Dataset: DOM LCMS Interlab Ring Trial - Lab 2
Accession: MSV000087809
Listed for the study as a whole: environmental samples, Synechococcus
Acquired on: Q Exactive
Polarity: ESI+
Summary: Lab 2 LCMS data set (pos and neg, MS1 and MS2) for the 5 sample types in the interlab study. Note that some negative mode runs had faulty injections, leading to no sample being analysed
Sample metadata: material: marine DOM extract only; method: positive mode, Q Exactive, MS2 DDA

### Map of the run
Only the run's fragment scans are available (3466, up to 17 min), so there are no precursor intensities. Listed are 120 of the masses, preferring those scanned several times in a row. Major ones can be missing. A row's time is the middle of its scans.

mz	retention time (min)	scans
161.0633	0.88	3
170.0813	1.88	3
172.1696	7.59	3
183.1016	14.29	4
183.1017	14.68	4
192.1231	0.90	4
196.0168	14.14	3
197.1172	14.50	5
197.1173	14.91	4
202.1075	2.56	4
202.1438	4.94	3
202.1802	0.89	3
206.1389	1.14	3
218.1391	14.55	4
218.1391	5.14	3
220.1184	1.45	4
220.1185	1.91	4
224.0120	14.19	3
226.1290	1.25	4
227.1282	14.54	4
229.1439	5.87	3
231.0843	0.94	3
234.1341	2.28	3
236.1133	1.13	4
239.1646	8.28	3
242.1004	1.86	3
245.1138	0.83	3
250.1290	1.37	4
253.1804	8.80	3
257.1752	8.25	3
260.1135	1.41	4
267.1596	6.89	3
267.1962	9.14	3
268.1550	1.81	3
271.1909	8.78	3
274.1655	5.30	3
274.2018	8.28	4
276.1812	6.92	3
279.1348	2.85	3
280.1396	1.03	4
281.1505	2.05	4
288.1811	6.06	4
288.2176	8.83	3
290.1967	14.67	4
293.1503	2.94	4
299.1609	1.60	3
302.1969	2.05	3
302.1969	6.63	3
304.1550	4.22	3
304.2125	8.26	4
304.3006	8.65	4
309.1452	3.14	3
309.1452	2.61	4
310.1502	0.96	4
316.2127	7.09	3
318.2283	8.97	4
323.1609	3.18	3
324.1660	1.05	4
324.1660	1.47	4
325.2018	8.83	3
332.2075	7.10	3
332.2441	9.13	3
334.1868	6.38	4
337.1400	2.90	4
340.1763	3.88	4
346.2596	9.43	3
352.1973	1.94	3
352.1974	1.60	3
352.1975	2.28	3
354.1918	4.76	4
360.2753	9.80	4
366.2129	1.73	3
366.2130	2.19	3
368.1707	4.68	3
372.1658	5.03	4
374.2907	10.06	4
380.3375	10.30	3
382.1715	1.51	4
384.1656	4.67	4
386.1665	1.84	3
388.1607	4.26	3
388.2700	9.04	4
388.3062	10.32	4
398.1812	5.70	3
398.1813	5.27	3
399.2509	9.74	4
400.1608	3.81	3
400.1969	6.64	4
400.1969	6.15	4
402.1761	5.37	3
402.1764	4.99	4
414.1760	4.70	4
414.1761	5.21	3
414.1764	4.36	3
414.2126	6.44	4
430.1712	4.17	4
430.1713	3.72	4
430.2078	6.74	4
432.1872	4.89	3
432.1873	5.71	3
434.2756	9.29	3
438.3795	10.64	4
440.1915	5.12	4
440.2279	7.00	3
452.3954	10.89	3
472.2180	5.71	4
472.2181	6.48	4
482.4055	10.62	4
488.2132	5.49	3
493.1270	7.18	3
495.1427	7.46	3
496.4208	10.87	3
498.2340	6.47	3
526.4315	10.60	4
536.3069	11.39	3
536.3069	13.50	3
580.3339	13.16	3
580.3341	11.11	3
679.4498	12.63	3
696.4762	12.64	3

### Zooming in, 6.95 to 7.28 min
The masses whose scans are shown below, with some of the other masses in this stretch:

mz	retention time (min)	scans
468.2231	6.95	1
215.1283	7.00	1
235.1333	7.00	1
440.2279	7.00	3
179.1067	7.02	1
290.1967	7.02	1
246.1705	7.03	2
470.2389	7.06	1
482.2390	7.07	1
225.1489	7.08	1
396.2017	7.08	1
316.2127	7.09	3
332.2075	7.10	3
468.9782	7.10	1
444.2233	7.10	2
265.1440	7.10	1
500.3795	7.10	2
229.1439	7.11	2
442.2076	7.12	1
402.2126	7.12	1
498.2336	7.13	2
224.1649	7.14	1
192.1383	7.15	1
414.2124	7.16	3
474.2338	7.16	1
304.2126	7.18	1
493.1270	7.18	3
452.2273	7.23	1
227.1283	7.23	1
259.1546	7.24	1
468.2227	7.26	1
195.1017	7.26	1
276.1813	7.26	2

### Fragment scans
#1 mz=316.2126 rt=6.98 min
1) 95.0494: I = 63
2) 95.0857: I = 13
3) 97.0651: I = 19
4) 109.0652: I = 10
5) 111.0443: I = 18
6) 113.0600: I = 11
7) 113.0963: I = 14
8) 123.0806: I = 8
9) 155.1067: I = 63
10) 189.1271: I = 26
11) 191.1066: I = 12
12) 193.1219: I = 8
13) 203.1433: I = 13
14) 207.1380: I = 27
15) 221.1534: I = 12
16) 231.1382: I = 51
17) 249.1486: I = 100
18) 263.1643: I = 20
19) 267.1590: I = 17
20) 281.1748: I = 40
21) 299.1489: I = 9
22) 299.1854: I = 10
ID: Ion formula C16H30NO5+; adduct and structure open. Confidence 1.00.
Peaks:
  299.1854: C16H27O5+ (loss of NH3)
  281.1748: C16H25O4+ (loss of H2O + NH3)
  267.1590: C15H23O4+
  263.1643: C16H23O3+ (loss of 2 H2O + NH3)
  249.1486: C15H21O3+
  231.1382: C15H19O2+
  221.1534: C14H21O2+
  207.1380: C13H19O2+
  203.1433: C14H19O+
  189.1271: C13H17O+
  155.1067: C9H15O2+
  113.0963: C7H13O+
  113.0600: C6H9O2+
  111.0443: C6H7O2+
  109.0652: C7H9O+
  97.0651: C6H9O+
  95.0857: C7H11+
  95.0494: C6H7O+

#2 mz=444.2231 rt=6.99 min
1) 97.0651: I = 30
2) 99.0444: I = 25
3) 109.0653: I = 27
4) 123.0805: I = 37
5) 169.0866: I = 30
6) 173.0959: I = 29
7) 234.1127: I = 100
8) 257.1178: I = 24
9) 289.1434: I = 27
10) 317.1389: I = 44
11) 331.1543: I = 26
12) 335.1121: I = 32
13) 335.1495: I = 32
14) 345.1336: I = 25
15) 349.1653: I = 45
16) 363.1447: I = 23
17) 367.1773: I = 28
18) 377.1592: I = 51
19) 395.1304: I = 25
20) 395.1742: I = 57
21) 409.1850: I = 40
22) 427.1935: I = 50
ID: Ion formula C21H34NO9+; adduct and structure open. Confidence 0.99.
Peaks:
  409.1850: C21H29O8+ (loss of H2O + NH3)
  377.1592: C20H25O7+
  363.1447: C19H23O7+
  349.1653: C19H25O6+
  345.1336: C19H21O6+
  335.1495: C18H23O6+
  331.1543: C19H23O5+
  317.1389: C18H21O5+
  234.1127: C13H16NO3+
  173.0959: C12H13O+
  169.0866: C9H13O3+
  109.0653: C7H9O+
  99.0444: C5H7O2+
  97.0651: C6H9O+

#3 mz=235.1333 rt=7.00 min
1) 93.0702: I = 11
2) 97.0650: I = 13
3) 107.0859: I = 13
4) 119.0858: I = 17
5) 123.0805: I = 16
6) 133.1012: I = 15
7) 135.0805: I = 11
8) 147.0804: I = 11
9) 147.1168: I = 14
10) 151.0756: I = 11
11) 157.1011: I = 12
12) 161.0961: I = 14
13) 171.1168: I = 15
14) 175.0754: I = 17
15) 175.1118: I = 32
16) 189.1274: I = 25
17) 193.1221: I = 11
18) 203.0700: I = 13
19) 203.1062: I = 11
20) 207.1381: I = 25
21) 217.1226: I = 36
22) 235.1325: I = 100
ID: Ion formula C14H19O3+; adduct and structure open. Confidence 1.00.
Peaks:
  235.1325: C14H19O3+ (precursor)
  217.1226: C14H17O2+ (loss of H2O)
  207.1381: C13H19O2+ (loss of CO)
  203.1062: C13H15O2+ (loss of CH4O)
  193.1221: C12H17O2+ (loss of C2H2O)
  189.1274: C13H17O+ (loss of CH2O2)
  175.1118: C12H15O+ (loss of C2H4O2)
  175.0754: C11H11O2+ (loss of C3H8O)
  171.1168: C13H15+ (loss of CH2O2 + H2O)
  161.0961: C11H13O+ (loss of C3H6O2)
  157.1011: C12H13+ (loss of C2H6O3)
  151.0756: C9H11O2+ (loss of C5H8O)
  147.1168: C11H15+ (loss of C3H4O3)
  147.0804: C10H11O+ (loss of C4H8O2)
  135.0805: C9H11O+
  133.1012: C10H13+
  119.0858: C9H11+
  107.0859: C8H11+
  97.0650: C6H9O+
  93.0702: C7H9+

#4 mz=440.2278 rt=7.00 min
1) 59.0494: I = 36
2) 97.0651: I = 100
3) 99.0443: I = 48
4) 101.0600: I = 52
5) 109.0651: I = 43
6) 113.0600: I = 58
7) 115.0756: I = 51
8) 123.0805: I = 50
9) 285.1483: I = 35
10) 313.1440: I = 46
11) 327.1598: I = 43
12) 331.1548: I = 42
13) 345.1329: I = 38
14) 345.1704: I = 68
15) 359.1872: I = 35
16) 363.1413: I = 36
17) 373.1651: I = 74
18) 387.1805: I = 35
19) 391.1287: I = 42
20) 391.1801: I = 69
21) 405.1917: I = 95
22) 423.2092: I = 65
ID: Ion formula probably C22H34NO8+. A better scan would help confirm this. Confidence 0.67.
Peaks:
  405.1917: C22H29O7+ (loss of H2O + NH3)
  387.1805: C22H27O6+ (loss of 2 H2O + NH3)
  373.1651: C21H25O6+
  345.1704: C20H25O5+
  345.1329: C19H21O6+
  331.1548: C19H23O5+
  327.1598: C20H23O4+
  313.1440: C19H21O4+
  115.0756: C6H11O2+
  113.0600: C6H9O2+
  109.0651: C7H9O+
  101.0600: C5H9O2+
  99.0443: C5H7O2+
  97.0651: C6H9O+
  59.0494: C3H7O+

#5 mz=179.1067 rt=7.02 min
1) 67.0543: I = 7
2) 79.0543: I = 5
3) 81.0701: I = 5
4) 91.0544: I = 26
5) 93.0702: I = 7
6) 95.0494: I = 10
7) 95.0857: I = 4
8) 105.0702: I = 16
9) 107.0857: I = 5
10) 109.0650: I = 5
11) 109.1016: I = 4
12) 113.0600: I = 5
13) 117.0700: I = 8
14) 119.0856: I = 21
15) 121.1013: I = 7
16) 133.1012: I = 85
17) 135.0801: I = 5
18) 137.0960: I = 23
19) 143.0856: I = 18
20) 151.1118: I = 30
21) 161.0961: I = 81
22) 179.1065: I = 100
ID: Ion formula C11H15O2+; adduct and structure open. May be an in-source fragment. Confidence 1.00.
Peaks:
  179.1065: C11H15O2+ (precursor)
  161.0961: C11H13O+ (loss of H2O)
  151.1118: C10H15O+ (loss of CO)
  143.0856: C11H11+ (loss of 2 H2O)
  135.0801: C9H11O+ (loss of C2H4O)
  133.1012: C10H13+ (loss of CH2O2)
  119.0856: C9H11+ (loss of C2H4O2)
  117.0700: C9H9+ (loss of C2H6O2)
  113.0600: C6H9O2+ (loss of C5H6)
  109.1016: C8H13+ (loss of C3H2O2)
  109.0650: C7H9O+ (loss of C4H6O)
  107.0857: C8H11+ (loss of C3H4O2)
  105.0702: C8H9+ (loss of C3H6O2)
  95.0857: C7H11+ (loss of C4H4O2)
  95.0494: C6H7O+ (loss of C5H8O)
  93.0702: C7H9+ (loss of C4H6O2)
  91.0544: C7H7+ (loss of C4H8O2)
  81.0701: C6H9+ (loss of C5H6O2)
  79.0543: C6H7+
  67.0543: C5H7+

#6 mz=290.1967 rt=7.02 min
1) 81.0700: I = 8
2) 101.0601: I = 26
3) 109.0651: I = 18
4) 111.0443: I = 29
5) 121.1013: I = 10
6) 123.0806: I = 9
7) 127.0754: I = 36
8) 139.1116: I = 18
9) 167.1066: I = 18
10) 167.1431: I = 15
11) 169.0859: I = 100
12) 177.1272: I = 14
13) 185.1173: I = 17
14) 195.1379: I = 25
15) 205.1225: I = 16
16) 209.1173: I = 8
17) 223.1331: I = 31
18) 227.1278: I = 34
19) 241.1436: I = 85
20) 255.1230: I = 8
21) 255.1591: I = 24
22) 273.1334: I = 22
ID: Ion formula probably C14H28NO5+. Confidence 0.89.
Peaks:
  255.1591: C14H23O4+ (loss of H2O + NH3)
  241.1436: C13H21O4+
  227.1278: C12H19O4+
  223.1331: C13H19O3+
  209.1173: C12H17O3+
  205.1225: C13H17O2+
  195.1379: C12H19O2+
  185.1173: C10H17O3+
  177.1272: C12H17O+
  167.1431: C11H19O+
  139.1116: C9H15O+
  127.0754: C7H11O2+
  111.0443: C6H7O2+
  109.0651: C7H9O+
  101.0601: C5H9O2+
  81.0700: C6H9+

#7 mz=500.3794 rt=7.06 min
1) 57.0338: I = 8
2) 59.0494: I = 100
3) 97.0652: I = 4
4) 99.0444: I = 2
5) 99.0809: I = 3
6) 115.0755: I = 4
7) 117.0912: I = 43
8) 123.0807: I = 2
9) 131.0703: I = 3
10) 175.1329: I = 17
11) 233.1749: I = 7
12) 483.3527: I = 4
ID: Likely PPG (8), CC(O)COC(C)COC(C)COC(C)COC(C)COC(C)COC(C)COC(C)CO (C24H50O9, [M+NH4]+). Confidence 0.71. Likely class: Organooxygen compounds.
Structure candidates for C24H50O9 [M+NH4]+, most likely first:
  PPG (8), CC(O)COC(C)COC(C)COC(C)COC(C)COC(C)COC(C)COC(C)CO (71%)
  CC(O)COC(C)COC(C)COC(C)COCC(C)OCC(C)OCC(C)OCC(C)O (6%)
  not listed (23%)
Peaks:
  233.1749: C12H25O4+
  175.1329: C9H19O3+
  117.0912: C6H13O2+
  115.0755: C6H11O2+
  59.0494: C3H7O+
  57.0338: C3H5O+

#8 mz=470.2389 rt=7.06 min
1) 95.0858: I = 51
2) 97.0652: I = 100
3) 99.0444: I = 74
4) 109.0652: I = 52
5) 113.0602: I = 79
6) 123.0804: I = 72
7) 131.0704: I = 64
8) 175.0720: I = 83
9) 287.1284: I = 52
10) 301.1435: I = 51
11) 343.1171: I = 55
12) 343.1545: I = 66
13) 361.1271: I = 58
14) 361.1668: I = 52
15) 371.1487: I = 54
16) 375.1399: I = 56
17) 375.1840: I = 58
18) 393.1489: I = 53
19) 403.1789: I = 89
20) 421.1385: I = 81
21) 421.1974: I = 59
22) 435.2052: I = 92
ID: Ion formula probably C23H36NO9+.

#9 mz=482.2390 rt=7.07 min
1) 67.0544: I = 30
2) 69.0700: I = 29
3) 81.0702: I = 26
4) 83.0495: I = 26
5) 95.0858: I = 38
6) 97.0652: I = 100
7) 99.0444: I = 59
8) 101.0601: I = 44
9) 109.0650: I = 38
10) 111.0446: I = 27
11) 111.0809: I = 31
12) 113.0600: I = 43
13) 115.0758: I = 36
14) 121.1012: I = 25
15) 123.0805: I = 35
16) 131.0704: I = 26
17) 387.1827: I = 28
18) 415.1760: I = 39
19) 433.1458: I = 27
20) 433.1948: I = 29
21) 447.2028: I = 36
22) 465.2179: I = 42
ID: Ion formula C24H36NO9+; adduct and structure open. Confidence 0.99.
Peaks:
  447.2028: C24H31O8+ (loss of H2O + NH3)
  415.1760: C23H27O7+
  131.0704: C6H11O3+
  115.0758: C6H11O2+
  113.0600: C6H9O2+
  111.0809: C7H11O+
  111.0446: C6H7O2+
  109.0650: C7H9O+
  101.0601: C5H9O2+
  99.0444: C5H7O2+
  97.0652: C6H9O+
  95.0858: C7H11+
  83.0495: C5H7O+
  81.0702: C6H9+
  69.0700: C5H9+
  67.0544: C5H7+

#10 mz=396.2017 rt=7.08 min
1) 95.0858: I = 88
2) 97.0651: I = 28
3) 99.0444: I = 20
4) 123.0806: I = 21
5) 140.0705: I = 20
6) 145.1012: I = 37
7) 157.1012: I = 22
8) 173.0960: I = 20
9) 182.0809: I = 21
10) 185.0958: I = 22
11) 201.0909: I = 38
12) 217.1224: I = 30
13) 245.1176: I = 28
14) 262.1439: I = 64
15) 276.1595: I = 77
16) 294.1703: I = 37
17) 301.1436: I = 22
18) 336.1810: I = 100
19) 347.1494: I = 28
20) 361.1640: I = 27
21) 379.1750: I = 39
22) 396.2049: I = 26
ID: Ion formula C20H30NO7+; adduct and structure open. Confidence 1.00. Likely class: Carboxylic acids and derivatives.
Peaks:
  396.2049: C20H30NO7+ (precursor)
  379.1750: C20H27O7+ (loss of NH3)
  361.1640: C20H25O6+ (loss of H2O + NH3)
  347.1494: C19H23O6+
  336.1810: C18H26NO5+ (loss of C2H4O2)
  301.1436: C18H21O4+
  294.1703: C16H24NO4+
  276.1595: C16H22NO3+
  262.1439: C15H20NO3+
  245.1176: C15H17O3+
  217.1224: C14H17O2+
  201.0909: C13H13O2+
  185.0958: C13H13O+
  182.0809: C9H12NO3+
  173.0960: C12H13O+
  157.1012: C12H13+
  145.1012: C11H13+
  140.0705: C7H10NO2+
  99.0444: C5H7O2+
  97.0651: C6H9O+
  95.0858: C7H11+

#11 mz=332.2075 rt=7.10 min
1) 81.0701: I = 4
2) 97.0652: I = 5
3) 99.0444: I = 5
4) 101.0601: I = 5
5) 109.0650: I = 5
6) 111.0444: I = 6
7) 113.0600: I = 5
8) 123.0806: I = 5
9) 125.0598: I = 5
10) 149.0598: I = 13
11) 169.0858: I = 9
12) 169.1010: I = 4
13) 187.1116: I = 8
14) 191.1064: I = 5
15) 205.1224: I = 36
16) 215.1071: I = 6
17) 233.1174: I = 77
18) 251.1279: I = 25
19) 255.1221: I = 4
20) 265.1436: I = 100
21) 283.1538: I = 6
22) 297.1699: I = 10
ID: Ion C16H30NO6+, likely [M+NH4]+ of C16H26O6; structure open. Confidence 0.96.
Peaks:
  297.1699: C16H25O5+ (loss of H2O + NH3)
  283.1538: C15H23O5+
  265.1436: C15H21O4+
  251.1279: C14H19O4+
  233.1174: C14H17O3+
  215.1071: C14H15O2+
  205.1224: C13H17O2+
  187.1116: C13H15O+
  169.1010: C13H13+
  169.0858: C9H13O3+
  149.0598: C9H9O2+
  125.0598: C7H9O2+
  113.0600: C6H9O2+
  111.0444: C6H7O2+
  109.0650: C7H9O+
  101.0601: C5H9O2+
  99.0444: C5H7O2+
  97.0652: C6H9O+
  81.0701: C6H9+

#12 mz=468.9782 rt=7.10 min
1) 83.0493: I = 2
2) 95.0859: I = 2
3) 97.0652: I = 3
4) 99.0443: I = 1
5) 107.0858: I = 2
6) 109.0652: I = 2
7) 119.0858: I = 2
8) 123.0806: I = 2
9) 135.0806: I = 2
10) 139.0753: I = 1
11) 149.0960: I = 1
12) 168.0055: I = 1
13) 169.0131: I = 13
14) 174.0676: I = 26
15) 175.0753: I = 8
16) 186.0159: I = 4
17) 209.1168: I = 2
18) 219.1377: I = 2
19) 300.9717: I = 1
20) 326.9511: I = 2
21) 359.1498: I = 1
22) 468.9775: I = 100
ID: Low-mass fragments fit 149.0960 C10H13O+, 135.0806 C9H11O+, 119.0858 C9H11+, 109.0652 C7H9O+, 107.0858 C8H11+, 99.0443 C5H7O2+, 97.0652 C6H9O+, 95.0859 C7H11+, 83.0493 C5H7O+.

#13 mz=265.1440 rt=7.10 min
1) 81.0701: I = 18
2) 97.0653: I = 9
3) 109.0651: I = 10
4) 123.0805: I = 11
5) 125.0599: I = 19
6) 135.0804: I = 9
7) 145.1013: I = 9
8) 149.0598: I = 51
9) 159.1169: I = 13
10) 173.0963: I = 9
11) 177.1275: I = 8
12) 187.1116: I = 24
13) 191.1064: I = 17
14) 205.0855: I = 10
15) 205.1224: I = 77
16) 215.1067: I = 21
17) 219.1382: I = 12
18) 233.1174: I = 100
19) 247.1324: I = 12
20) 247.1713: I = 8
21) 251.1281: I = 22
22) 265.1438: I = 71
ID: Ion formula C15H21O4+; adduct and structure open. Confidence 1.00.
Peaks:
  265.1438: C15H21O4+ (precursor)
  251.1281: C14H19O4+ (loss of CH2)
  247.1324: C15H19O3+ (loss of H2O)
  233.1174: C14H17O3+ (loss of CH4O)
  219.1382: C14H19O2+ (loss of CH2O2)
  215.1067: C14H15O2+
  205.1224: C13H17O2+ (loss of C2H4O2)
  205.0855: C12H13O3+ (loss of C3H8O)
  191.1064: C12H15O2+ (loss of C3H6O2)
  187.1116: C13H15O+ (loss of C2H6O3)
  177.1275: C12H17O+ (loss of C3H4O3)
  173.0963: C12H13O+ (loss of C3H8O3)
  159.1169: C12H15+
  149.0598: C9H9O2+
  145.1013: C11H13+
  135.0804: C9H11O+
  125.0599: C7H9O2+
  109.0651: C7H9O+
  97.0653: C6H9O+
  81.0701: C6H9+

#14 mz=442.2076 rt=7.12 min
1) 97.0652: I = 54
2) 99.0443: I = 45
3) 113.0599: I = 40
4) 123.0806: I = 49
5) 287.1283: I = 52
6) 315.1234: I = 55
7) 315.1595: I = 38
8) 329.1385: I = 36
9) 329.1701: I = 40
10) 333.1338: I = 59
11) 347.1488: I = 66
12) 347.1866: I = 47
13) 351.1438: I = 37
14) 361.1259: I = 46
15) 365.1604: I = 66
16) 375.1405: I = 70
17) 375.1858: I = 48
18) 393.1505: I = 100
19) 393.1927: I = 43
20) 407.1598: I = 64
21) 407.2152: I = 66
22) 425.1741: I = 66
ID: Ion C21H32NO9+, likely [M+NH4]+ of C21H28O9; structure open. A better scan would help confirm this. Confidence 0.93.
Peaks:
  365.1604: C19H25O7+ (loss of C2H7NO2)
  351.1438: C18H23O7+ (loss of C3H9NO2)
  347.1866: C20H27O5+ (loss of CH5NO4)
  347.1488: C19H23O6+
  333.1338: C18H21O6+
  329.1385: C19H21O5+
  315.1595: C19H23O4+
  315.1234: C18H19O5+
  113.0599: C6H9O2+
  99.0443: C5H7O2+
  97.0652: C6H9O+

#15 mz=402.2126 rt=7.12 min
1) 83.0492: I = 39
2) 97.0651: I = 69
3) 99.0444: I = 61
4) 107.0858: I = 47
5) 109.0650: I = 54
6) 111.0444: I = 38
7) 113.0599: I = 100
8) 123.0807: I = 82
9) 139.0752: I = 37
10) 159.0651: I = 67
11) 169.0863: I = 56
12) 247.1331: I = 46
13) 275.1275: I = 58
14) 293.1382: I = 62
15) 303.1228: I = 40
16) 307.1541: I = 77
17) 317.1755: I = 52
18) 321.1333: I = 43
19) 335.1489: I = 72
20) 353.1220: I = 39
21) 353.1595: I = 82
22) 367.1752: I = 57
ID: Ion C19H32NO8+, likely [M+NH4]+ of C19H28O8; structure open. Confidence 0.94.
Peaks:
  367.1752: C19H27O7+ (loss of H2O + NH3)
  353.1595: C18H25O7+
  335.1489: C18H23O6+
  321.1333: C17H21O6+
  307.1541: C17H23O5+
  303.1228: C17H19O5+
  293.1382: C16H21O5+
  275.1275: C16H19O4+
  169.0863: C9H13O3+
  159.0651: C7H11O4+
  139.0752: C8H11O2+
  113.0599: C6H9O2+
  111.0444: C6H7O2+
  109.0650: C7H9O+
  107.0858: C8H11+
  99.0444: C5H7O2+
  97.0651: C6H9O+
  83.0492: C5H7O+

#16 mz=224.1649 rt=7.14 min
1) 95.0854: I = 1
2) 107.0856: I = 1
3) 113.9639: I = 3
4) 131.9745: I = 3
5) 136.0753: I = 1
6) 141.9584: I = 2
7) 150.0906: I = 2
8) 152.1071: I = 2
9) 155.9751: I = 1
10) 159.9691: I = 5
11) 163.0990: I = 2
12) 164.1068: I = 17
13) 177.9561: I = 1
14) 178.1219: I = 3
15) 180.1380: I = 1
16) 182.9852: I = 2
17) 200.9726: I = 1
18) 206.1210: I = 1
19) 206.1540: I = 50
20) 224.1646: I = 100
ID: Ion C13H22NO2+, likely [M+H]+ of C13H21NO2; structure open. Confidence 0.86.
Peaks:
  224.1646: C13H22NO2+ (precursor)
  206.1540: C13H20NO+ (loss of H2O)
  178.1219: C11H16NO+ (loss of C2H6O)
  164.1068: C10H14NO+ (loss of C3H8O)
  152.1071: C9H14NO+ (loss of C4H8O)

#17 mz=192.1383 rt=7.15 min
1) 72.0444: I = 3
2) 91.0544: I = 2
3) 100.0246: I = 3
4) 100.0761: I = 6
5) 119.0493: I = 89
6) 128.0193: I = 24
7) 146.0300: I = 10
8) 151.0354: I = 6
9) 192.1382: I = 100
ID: Ion formula C12H18NO+; adduct and structure open. Confidence 1.00. Likely class: Benzene and substituted derivatives.
Peaks:
  192.1382: C12H18NO+ (precursor)
  119.0493: C8H7O+ (loss of C4H11N)
  100.0761: C5H10NO+ (loss of C7H8)

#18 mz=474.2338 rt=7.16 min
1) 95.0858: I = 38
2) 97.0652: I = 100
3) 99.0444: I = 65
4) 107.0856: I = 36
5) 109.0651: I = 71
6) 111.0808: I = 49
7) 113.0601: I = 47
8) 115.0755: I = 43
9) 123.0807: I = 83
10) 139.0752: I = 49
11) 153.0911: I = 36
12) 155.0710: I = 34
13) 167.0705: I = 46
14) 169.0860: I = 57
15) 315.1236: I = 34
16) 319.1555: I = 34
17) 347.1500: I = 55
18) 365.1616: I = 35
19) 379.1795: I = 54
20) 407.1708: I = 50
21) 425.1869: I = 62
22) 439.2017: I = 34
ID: Ion formula probably C22H36NO10+. Confidence 0.68.
Peaks:
  407.1708: C21H27O8+
  347.1500: C19H23O6+
  169.0860: C9H13O3+
  167.0705: C9H11O3+
  155.0710: C8H11O3+
  153.0911: C9H13O2+
  139.0752: C8H11O2+
  115.0755: C6H11O2+
  113.0601: C6H9O2+
  111.0808: C7H11O+
  109.0651: C7H9O+
  107.0856: C8H11+
  99.0444: C5H7O2+
  97.0652: C6H9O+
  95.0858: C7H11+

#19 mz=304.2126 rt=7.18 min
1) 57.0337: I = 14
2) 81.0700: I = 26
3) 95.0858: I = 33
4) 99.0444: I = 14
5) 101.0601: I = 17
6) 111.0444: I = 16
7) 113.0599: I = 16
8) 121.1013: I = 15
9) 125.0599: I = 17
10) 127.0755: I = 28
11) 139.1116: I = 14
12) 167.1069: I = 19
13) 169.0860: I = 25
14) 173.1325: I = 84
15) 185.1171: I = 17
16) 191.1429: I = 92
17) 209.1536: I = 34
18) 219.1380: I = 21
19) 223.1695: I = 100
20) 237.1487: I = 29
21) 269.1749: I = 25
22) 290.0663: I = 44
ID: Ion C15H30NO5+, likely [M+NH4]+ of C15H26O5; structure open. Confidence 0.97.
Peaks:
  269.1749: C15H25O4+ (loss of H2O + NH3)
  237.1487: C14H21O3+
  223.1695: C14H23O2+
  219.1380: C14H19O2+
  209.1536: C13H21O2+
  191.1429: C13H19O+
  185.1171: C10H17O3+
  173.1325: C13H17+
  167.1069: C10H15O2+
  139.1116: C9H15O+
  127.0755: C7H11O2+
  125.0599: C7H9O2+
  113.0599: C6H9O2+
  111.0444: C6H7O2+
  101.0601: C5H9O2+
  99.0444: C5H7O2+
  95.0858: C7H11+
  81.0700: C6H9+
  57.0337: C3H5O+

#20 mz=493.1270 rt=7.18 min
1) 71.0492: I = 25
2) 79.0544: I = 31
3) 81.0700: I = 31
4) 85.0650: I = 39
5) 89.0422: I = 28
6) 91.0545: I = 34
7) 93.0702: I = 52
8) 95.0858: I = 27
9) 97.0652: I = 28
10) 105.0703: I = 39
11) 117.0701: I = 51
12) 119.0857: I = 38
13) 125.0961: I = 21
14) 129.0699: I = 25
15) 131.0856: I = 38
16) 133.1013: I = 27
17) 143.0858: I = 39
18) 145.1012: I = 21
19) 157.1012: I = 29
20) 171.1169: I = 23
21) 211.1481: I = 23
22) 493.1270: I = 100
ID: Low-mass fragments fit 171.1169 C13H15+, 157.1012 C12H13+, 145.1012 C11H13+, 143.0858 C11H11+, 133.1013 C10H13+, 131.0856 C10H11+, 129.0699 C10H9+, 125.0961 C8H13O+, 119.0857 C9H11+, 117.0701 C9H9+, 105.0703 C8H9+, 97.0652 C6H9O+, 95.0858 C7H11+, 93.0702 C7H9+, 91.0545 C7H7+, 85.0650 C5H9O+, 81.0700 C6H9+, 79.0544 C6H7+, 71.0492 C4H7O+. Often a marker: 91.0545 (benzyl or tropylium); isomers are possible. Ranked ion formulas (unconfirmed): C28H22NaO7+, score 0.10. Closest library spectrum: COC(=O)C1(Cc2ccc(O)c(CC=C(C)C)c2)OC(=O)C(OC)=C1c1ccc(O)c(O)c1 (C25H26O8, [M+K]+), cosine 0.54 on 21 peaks; too weak to name it.

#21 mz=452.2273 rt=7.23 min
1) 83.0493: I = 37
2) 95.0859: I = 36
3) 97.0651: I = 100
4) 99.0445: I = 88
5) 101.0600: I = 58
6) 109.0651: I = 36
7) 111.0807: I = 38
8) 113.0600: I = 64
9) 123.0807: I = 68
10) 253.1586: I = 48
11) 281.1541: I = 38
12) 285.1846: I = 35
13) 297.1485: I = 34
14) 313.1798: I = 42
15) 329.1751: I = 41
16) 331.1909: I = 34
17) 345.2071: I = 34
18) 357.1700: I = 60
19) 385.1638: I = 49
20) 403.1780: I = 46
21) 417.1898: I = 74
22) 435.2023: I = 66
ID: Ion C23H34NO8+, likely [M+NH4]+ of C23H30O8; structure open. A better scan would help confirm this. Confidence 0.82.
Peaks:
  435.2023: C23H31O8+ (loss of NH3)
  417.1898: C23H29O7+ (loss of H2O + NH3)
  385.1638: C22H25O6+
  357.1700: C21H25O5+
  345.2071: C21H29O4+
  331.1909: C20H27O4+
  329.1751: C20H25O4+
  313.1798: C20H25O3+
  285.1846: C19H25O2+
  253.1586: C18H21O+
  113.0600: C6H9O2+
  111.0807: C7H11O+
  109.0651: C7H9O+
  101.0600: C5H9O2+
  99.0445: C5H7O2+
  97.0651: C6H9O+
  95.0859: C7H11+
  83.0493: C5H7O+

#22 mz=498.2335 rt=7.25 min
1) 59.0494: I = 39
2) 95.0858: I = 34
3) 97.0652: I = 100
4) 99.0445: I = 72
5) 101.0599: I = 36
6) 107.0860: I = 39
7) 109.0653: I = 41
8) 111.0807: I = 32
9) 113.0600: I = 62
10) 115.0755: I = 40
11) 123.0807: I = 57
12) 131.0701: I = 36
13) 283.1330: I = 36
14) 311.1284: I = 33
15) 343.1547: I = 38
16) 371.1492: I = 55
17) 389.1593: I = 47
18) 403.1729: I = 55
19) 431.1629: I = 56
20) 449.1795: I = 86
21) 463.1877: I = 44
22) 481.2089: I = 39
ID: Ion C24H36NO10+, likely [M+NH4]+ of C24H32O10; structure open. A better scan would help confirm this. Confidence 0.81.
Peaks:
  481.2089: C24H33O10+ (loss of NH3)
  449.1795: C23H29O9+
  389.1593: C21H25O7+
  371.1492: C21H23O6+
  131.0701: C6H11O3+
  115.0755: C6H11O2+
  113.0600: C6H9O2+
  111.0807: C7H11O+
  109.0653: C7H9O+
  107.0860: C8H11+
  101.0599: C5H9O2+
  99.0445: C5H7O2+
  97.0652: C6H9O+
  95.0858: C7H11+
  59.0494: C3H7O+

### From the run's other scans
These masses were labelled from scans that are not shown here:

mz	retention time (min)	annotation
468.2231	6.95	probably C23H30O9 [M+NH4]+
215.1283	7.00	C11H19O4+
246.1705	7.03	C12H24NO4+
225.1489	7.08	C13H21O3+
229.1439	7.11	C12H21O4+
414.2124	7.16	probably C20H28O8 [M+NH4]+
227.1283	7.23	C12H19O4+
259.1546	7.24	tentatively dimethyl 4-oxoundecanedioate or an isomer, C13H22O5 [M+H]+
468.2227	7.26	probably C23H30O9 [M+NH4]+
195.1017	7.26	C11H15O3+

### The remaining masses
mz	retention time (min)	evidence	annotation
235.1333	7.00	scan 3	C14H19O3+
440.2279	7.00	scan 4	tentatively C22H34NO8+
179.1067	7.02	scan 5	C11H15O2+
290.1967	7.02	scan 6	tentatively C14H28NO5+
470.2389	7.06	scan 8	tentatively C23H36NO9+
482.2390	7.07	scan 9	C24H36NO9+
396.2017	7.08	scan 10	C20H30NO7+
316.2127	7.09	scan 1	C16H30NO5+
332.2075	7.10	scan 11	probably C16H26O6 [M+NH4]+
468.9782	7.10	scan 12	not assigned
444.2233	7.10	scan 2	C21H34NO9+
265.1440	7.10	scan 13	C15H21O4+
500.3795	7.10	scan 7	likely PPG (8), C24H50O9 [M+NH4]+, usually a lab contaminant
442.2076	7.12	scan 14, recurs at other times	probably C21H28O9 [M+NH4]+ (perhaps background, or a peak's tail)
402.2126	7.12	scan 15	probably C19H28O8 [M+NH4]+
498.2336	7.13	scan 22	probably C24H32O10 [M+NH4]+
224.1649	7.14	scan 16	probably C13H21NO2 [M+H]+
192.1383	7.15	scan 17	C12H18NO+
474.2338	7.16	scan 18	tentatively C22H36NO10+
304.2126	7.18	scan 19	probably C15H26O5 [M+NH4]+
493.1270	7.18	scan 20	not assigned
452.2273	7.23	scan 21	probably C23H30O8 [M+NH4]+
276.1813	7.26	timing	probably [M+NH4]+ of the molecule that gives 259.1546 (tentatively dimethyl 4-oxoundecanedioate or an isomer)

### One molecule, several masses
- At 7.24 min, 2 masses probably come from one molecule, tentatively dimethyl 4-oxoundecanedioate or an isomer (C13H22O5): 259.1546 [M+H]+ and 276.1813 [M+NH4]+.